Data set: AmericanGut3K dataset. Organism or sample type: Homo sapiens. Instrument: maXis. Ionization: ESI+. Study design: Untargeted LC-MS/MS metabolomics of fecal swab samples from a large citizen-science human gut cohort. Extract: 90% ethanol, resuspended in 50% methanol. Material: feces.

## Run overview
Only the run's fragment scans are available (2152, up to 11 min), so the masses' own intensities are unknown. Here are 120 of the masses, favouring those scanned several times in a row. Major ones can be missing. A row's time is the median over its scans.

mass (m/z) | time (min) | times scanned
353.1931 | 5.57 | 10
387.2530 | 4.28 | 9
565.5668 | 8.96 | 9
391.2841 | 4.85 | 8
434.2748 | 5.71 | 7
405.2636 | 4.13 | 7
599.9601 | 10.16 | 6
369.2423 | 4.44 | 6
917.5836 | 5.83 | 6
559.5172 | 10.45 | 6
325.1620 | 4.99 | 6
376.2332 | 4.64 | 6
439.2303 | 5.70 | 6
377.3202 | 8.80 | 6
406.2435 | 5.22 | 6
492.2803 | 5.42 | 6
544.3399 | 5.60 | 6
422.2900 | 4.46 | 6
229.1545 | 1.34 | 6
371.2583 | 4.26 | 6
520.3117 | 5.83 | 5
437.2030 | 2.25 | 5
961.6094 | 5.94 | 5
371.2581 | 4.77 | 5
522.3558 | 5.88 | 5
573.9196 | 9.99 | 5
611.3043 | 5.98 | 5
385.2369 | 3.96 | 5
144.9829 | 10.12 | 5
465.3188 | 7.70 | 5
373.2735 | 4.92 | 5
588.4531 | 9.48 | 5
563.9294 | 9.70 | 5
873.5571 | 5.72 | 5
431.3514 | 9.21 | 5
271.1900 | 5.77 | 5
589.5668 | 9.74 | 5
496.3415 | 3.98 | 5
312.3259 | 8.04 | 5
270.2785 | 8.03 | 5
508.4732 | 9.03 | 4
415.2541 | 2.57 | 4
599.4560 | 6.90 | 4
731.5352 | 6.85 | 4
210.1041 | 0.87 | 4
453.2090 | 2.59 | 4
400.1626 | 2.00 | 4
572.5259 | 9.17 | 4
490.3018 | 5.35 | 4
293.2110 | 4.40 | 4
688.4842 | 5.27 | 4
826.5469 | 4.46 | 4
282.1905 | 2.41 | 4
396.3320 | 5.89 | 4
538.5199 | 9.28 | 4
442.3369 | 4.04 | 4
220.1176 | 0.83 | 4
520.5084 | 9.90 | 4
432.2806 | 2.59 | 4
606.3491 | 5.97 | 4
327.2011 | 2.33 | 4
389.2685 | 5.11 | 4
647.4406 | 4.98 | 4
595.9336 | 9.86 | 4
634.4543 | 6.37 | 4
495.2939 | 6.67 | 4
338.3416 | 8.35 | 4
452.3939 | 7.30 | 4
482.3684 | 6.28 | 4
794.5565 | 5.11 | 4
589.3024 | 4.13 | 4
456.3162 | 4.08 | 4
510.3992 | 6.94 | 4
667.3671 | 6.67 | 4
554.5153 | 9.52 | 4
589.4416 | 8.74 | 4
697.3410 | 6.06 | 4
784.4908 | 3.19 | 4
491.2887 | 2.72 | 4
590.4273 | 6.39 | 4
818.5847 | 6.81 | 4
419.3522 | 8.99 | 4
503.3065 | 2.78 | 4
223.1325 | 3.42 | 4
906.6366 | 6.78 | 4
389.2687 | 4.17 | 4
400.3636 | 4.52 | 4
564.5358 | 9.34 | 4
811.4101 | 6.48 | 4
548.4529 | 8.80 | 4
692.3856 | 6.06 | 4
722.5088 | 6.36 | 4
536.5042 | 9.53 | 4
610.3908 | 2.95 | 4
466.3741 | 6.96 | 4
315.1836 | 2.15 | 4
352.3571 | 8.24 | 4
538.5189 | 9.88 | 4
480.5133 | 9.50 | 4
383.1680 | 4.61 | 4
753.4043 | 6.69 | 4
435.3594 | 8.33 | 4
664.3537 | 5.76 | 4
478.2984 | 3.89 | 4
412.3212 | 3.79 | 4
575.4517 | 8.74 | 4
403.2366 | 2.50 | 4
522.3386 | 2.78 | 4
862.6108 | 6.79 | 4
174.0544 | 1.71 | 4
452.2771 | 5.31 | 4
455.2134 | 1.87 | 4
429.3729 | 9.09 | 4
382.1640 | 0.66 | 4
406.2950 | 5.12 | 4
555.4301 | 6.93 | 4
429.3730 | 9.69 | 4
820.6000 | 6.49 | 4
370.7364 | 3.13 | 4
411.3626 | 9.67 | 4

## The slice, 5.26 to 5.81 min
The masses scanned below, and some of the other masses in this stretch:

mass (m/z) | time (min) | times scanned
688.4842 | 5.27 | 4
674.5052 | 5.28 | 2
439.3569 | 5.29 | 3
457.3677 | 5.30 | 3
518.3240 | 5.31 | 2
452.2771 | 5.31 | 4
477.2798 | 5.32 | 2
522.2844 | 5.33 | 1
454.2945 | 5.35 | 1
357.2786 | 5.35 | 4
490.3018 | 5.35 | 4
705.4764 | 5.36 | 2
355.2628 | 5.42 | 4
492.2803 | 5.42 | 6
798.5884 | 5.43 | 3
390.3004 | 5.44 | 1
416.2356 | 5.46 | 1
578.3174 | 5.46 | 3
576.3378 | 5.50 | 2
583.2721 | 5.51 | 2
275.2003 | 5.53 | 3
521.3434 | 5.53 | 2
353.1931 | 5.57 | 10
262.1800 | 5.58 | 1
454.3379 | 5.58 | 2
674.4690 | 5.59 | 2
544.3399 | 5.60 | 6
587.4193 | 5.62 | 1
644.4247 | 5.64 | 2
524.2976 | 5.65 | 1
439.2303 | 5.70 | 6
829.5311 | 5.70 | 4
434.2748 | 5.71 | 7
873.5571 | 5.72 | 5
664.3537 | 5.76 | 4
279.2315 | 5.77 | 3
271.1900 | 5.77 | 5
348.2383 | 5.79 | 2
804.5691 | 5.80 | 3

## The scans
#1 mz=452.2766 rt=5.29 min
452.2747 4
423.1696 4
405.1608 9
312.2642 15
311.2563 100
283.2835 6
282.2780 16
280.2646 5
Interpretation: Fragments are those of a lysophosphatidylethanolamine. Mass fits LPE 16:1, C21H42NO7P, as [M+H]+.
Peak formulas, by exact mass: m/z 280.2646 C18H34NO+ (loss of C3H9O6P); m/z 282.2780 C18H36NO+ (loss of C3H7O6P); m/z 311.2563 C19H35O3+ (loss of C2H8NO4P); m/z 452.2747 C21H43NO7P+ precursor

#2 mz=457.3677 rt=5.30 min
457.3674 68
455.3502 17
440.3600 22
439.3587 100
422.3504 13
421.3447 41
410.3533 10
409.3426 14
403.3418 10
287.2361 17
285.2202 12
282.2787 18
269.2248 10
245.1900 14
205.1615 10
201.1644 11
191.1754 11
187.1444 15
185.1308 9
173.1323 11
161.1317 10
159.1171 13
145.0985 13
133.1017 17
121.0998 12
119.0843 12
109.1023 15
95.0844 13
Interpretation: Likely formula C30H48O3 ([M+H]+, ion C30H49O3+). Estimated probability 0.85.
Peak formulas, by exact mass: m/z 95.0844 C7H11+; m/z 119.0843 C9H11+; m/z 133.1017 C10H13+; m/z 159.1171 C12H15+; m/z 161.1317 C12H17+; m/z 173.1323 C13H17+; m/z 201.1644 C15H21+; m/z 245.1900 C17H25O+; m/z 269.2248 C20H29+ (loss of C10H20O3); m/z 285.2202 C20H29O+ (loss of C10H20O2); m/z 287.2361 C20H31O+ (loss of C10H18O2); m/z 421.3447 C30H45O+ (loss of 2 H2O); m/z 439.3587 C30H47O2+ (loss of H2O); m/z 457.3674 C30H49O3+ precursor

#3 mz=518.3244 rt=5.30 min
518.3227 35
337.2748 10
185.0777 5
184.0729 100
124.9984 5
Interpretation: Level 3: LPC 18:3 | C26H48NO7P | [M+H]+. The chain is known only by its carbons and double bonds.
Peak formulas, by exact mass: m/z 184.0729 C5H15NO4P+; m/z 337.2748 C21H37O3+ (loss of C5H12NO4P); m/z 518.3227 C26H49NO7P+ precursor

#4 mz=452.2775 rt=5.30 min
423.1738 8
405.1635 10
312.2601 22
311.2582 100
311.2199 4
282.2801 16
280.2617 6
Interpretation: [M+H]+ of LPE 16:1, C21H42NO7P (rule-based lipid annotation).
Peak formulas, by exact mass: m/z 280.2617 C18H34NO+ (loss of C3H9O6P); m/z 282.2801 C18H36NO+ (loss of C3H7O6P); m/z 311.2199 C18H31O4+; m/z 311.2582 C19H35O3+ (loss of C2H8NO4P)

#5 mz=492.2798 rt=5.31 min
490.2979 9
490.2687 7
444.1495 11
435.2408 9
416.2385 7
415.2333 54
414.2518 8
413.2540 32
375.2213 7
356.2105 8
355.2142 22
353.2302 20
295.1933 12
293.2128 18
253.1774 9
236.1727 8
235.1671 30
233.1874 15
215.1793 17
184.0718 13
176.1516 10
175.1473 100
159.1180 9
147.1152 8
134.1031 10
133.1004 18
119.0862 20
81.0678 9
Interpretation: The ion is C23H42NO10+. Estimated probability 0.94.
Peak formulas, by exact mass: m/z 119.0862 C9H11+; m/z 133.1004 C10H13+; m/z 175.1473 C13H19+; m/z 215.1793 C16H23+; m/z 293.2128 C21H27N+•; m/z 295.1933 C20H25NO+•; m/z 353.2302 C20H33O5+ (loss of C3H9NO5); m/z 355.2142 C22H29NO3+•; m/z 413.2540 C22H37O7+ (loss of CH5NO3); m/z 415.2333 C21H35O8+ (loss of C2H7NO2)

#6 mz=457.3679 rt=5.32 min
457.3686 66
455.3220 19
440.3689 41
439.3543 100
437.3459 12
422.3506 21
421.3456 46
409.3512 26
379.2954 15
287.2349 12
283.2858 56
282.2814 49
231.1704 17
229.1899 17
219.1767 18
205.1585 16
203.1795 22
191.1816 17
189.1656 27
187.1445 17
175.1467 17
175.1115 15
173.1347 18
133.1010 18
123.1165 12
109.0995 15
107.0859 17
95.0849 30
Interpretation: The ion is C30H49O3+.

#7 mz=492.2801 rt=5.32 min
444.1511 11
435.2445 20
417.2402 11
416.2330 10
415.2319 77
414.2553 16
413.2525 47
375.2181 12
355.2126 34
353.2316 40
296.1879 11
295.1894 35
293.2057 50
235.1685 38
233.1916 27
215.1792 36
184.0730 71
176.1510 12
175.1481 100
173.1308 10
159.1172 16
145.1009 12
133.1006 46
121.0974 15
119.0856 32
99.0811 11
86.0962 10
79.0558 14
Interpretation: Fragments with one fitting formula: 159.1172 C12H15+, 145.1009 C11H13+, 133.1006 C10H13+, 119.0856 C9H11+, 99.0811 C6H11O+, 86.0962 C5H12N+. Formula: undetermined. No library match.

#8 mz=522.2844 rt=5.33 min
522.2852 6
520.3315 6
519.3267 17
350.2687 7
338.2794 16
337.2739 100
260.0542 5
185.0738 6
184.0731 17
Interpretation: A weak lead: LPS 18:2, C24H44NO9P, [M+H]+. Estimated probability 0.54.
Peak formulas, by exact mass: m/z 184.0731 C5H15NO4P+; m/z 260.0542 C13H10NO5+; m/z 337.2739 C21H37O3+ (loss of C3H8NO6P); m/z 350.2687 C21H36NO3+ (loss of C3H9O6P); m/z 522.2852 C24H45NO9P+ precursor

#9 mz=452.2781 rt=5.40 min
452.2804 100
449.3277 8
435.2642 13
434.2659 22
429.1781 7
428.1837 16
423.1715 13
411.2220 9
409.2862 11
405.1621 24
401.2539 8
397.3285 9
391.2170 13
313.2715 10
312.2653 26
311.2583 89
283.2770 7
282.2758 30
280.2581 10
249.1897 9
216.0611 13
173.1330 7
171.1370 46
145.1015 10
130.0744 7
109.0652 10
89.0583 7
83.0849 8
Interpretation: Lipid: LPE 16:1 (C21H42NO7P, [M+H]+). Double-bond position and branching are not determined.
Peak formulas, by exact mass: m/z 83.0849 C6H11+; m/z 109.0652 C7H9O+; m/z 145.1015 C11H13+; m/z 171.1370 C10H19O2+; m/z 173.1330 C13H17+; m/z 311.2583 C19H35O3+ (loss of C2H8NO4P); m/z 434.2659 C21H41NO6P+ (loss of H2O); m/z 452.2804 C21H43NO7P+ precursor

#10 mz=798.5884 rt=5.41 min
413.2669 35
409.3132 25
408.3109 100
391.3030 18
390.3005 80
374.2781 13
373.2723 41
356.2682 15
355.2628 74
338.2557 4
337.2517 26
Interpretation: The ion is C48H80NO8+. This ion alone may not settle the call. Estimated probability 0.93.
Peak formulas, by exact mass: m/z 337.2517 C24H33O+; m/z 355.2628 C24H35O2+; m/z 373.2723 C24H37O3+; m/z 390.3005 C24H40NO3+; m/z 408.3109 C24H42NO4+; m/z 413.2669 C26H37O4+

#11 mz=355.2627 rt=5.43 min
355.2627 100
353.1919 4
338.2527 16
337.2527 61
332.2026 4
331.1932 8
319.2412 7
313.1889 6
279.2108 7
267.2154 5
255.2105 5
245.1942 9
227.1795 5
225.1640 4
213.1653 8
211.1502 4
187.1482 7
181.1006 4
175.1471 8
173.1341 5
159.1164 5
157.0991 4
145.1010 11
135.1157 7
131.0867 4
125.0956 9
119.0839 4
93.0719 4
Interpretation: The ion is C24H35O2+. Estimated probability 0.99. Class: Steroids and steroid derivatives.
Peak formulas, by exact mass: m/z 125.0956 C8H13O+; m/z 135.1157 C10H15+; m/z 145.1010 C11H13+; m/z 159.1164 C12H15+ (loss of C12H20O2); m/z 175.1471 C13H19+ (loss of C11H16O2); m/z 181.1006 C14H13+ (loss of C10H22O2); m/z 187.1482 C14H19+ (loss of C10H16O2); m/z 225.1640 C17H21+ (loss of C7H14O2); m/z 227.1795 C17H23+ (loss of C7H12O2); m/z 255.2105 C19H27+ (loss of C5H8O2); m/z 279.2108 C21H27+ (loss of C3H8O2); m/z 319.2412 C24H31+ (loss of 2 H2O); m/z 337.2527 C24H33O+ (loss of H2O); m/z 355.2627 C24H35O2+ precursor

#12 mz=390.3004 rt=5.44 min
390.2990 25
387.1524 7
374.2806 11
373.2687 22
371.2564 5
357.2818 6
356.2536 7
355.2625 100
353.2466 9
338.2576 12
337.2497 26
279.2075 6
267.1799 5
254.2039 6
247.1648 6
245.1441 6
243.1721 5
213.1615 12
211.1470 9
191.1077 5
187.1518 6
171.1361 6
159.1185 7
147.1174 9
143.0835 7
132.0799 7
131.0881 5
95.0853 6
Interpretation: The ion is C24H40NO3+. Estimated probability 0.98. Class: Steroids and steroid derivatives.
Peak formulas, by exact mass: m/z 95.0853 C7H11+; m/z 147.1174 C11H15+; m/z 211.1470 C16H19+; m/z 337.2497 C24H33O+ (loss of 2 H2O + NH3); m/z 338.2576 C24H34O+•; m/z 355.2625 C24H35O2+ (loss of H2O + NH3); m/z 374.2806 C24H38O3+•; m/z 390.2990 C24H40NO3+ precursor

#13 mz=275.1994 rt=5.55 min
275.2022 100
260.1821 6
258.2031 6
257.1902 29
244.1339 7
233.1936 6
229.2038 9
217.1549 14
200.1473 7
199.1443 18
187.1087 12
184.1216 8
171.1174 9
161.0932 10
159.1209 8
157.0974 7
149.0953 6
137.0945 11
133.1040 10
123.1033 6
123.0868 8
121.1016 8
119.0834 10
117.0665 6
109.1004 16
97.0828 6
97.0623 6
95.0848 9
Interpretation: Fragments with one fitting formula: 171.1174 C13H15+, 121.1016 C9H13+, 109.1004 C8H13+, 95.0848 C7H11+. Formula: undetermined. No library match.

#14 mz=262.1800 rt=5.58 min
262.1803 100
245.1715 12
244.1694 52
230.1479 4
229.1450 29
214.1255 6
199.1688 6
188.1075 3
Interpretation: Likely formula C16H23NO2 ([M+H]+, ion C16H24NO2+). Estimated probability 0.91.
Peak formulas, by exact mass: m/z 188.1075 C12H14NO+ (loss of C4H10O); m/z 229.1450 C15H19NO+•; m/z 244.1694 C16H22NO+ (loss of H2O); m/z 262.1803 C16H24NO2+ precursor

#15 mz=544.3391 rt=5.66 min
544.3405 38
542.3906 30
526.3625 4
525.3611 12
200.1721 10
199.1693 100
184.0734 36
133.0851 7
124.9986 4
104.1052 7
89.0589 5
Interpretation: A weak lead: LPC 20:4, C28H50NO7P, [M+H]+. Estimated probability 0.64.
Peak formulas, by exact mass: m/z 124.9986 C2H6O4P+; m/z 184.0734 C5H15NO4P+; m/z 199.1693 C12H23O2+; m/z 544.3405 C28H51NO7P+ precursor

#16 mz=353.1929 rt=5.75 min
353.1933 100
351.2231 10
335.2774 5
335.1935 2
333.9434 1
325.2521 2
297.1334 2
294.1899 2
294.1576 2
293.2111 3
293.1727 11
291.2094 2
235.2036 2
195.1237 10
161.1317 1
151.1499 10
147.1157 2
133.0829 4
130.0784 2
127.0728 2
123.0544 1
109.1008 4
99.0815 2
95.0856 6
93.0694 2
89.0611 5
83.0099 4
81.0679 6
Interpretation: Tentative composition C17H30NaO6+.

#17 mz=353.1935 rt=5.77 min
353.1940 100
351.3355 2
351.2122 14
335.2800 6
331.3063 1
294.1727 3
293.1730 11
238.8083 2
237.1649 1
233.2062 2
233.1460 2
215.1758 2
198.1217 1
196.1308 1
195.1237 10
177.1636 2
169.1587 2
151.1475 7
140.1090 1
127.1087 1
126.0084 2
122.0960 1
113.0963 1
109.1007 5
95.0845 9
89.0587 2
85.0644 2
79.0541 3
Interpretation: Tentative composition C17H30NaO6+. Estimated probability 0.60.
Peak formulas, by exact mass: m/z 79.0541 C6H7+; m/z 85.0644 C5H9O+; m/z 89.0587 C4H9O2+; m/z 95.0845 C7H11+; m/z 109.1007 C8H13+; m/z 113.0963 C7H13O+; m/z 151.1475 C11H19+; m/z 169.1587 C11H21O+ (loss of C6H9NaO5); m/z 177.1636 C13H21+ (loss of C4H9NaO6); m/z 353.1940 C17H30NaO6+ precursor

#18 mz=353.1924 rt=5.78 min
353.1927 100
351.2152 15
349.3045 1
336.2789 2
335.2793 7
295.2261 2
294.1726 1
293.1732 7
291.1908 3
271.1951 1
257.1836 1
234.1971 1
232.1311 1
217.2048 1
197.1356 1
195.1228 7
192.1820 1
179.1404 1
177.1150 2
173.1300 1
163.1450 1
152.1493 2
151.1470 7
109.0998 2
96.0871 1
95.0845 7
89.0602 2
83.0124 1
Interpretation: Tentative composition C17H30NaO6+. This scan alone may not settle the call. Estimated probability 0.81.
Peak formulas, by exact mass: m/z 83.0124 C4H3O2+; m/z 89.0602 C4H9O2+; m/z 95.0845 C7H11+; m/z 151.1470 C11H19+; m/z 179.1404 C10H20NaO+ (loss of C7H10O5); m/z 195.1228 C8H19O5+ (loss of C9H11NaO); m/z 291.1908 C16H28NaO3+ (loss of CH2O3); m/z 353.1927 C17H30NaO6+ precursor

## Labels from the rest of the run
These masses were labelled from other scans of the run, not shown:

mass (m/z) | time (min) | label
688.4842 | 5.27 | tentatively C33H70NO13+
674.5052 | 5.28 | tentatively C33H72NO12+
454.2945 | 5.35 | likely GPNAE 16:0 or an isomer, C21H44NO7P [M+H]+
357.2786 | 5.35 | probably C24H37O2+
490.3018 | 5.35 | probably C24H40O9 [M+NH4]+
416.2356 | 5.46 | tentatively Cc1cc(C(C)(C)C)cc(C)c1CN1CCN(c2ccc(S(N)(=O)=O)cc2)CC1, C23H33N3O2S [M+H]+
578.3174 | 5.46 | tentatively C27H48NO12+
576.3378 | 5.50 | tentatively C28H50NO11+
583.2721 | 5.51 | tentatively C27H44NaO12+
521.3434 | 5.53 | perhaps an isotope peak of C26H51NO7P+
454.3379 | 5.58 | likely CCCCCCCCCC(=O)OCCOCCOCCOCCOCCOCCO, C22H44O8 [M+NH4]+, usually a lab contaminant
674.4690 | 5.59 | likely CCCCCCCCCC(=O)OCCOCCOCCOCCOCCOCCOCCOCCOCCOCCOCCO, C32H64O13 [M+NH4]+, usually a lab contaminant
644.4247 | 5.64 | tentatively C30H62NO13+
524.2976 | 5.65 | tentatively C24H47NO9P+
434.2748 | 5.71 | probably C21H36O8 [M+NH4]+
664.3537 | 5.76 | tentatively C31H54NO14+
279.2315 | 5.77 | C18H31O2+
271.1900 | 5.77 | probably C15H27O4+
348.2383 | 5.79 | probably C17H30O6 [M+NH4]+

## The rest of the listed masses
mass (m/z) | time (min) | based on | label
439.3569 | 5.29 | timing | probably [M+H-H2O]+ of the molecule that gives 457.3677 (C30H48O3)
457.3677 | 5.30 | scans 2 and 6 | probably C30H48O3 [M+H]+
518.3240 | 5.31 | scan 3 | LPC 18:3, C26H48NO7P [M+H]+
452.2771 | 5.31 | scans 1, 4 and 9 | LPE 16:1, C21H42NO7P [M+H]+
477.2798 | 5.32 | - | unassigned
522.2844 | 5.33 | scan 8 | tentatively LPS 18:2, C24H44NO9P [M+H]+
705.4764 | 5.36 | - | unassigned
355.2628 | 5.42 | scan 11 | C24H35O2+
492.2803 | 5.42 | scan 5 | C23H42NO10+
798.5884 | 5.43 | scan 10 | probably C48H80NO8+
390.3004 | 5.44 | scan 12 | C24H40NO3+
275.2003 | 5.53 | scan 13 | unassigned
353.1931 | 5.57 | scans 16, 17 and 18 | tentatively C17H30NaO6+
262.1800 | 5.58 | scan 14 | probably C16H23NO2 [M+H]+
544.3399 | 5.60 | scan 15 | tentatively LPC 20:4, C28H50NO7P [M+H]+
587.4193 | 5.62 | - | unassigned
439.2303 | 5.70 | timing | probably [M+Na]+ of the molecule that gives 434.2748 (C21H36O8)
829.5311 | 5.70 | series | probably an ethoxylated polymer, in a series 44.026 Da apart in neutral mass
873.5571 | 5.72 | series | probably an ethoxylated polymer, in a series 44.026 Da apart in neutral mass
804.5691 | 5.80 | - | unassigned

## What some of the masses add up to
- At 5.30 min, 2 masses probably come from one molecule, C30H48O3: 457.3677 [M+H]+ and 439.3569 [M+H-H2O]+.
- At 5.71 min, 2 masses probably come from one molecule, C21H36O8: 434.2748 [M+NH4]+ and 439.2303 [M+Na]+.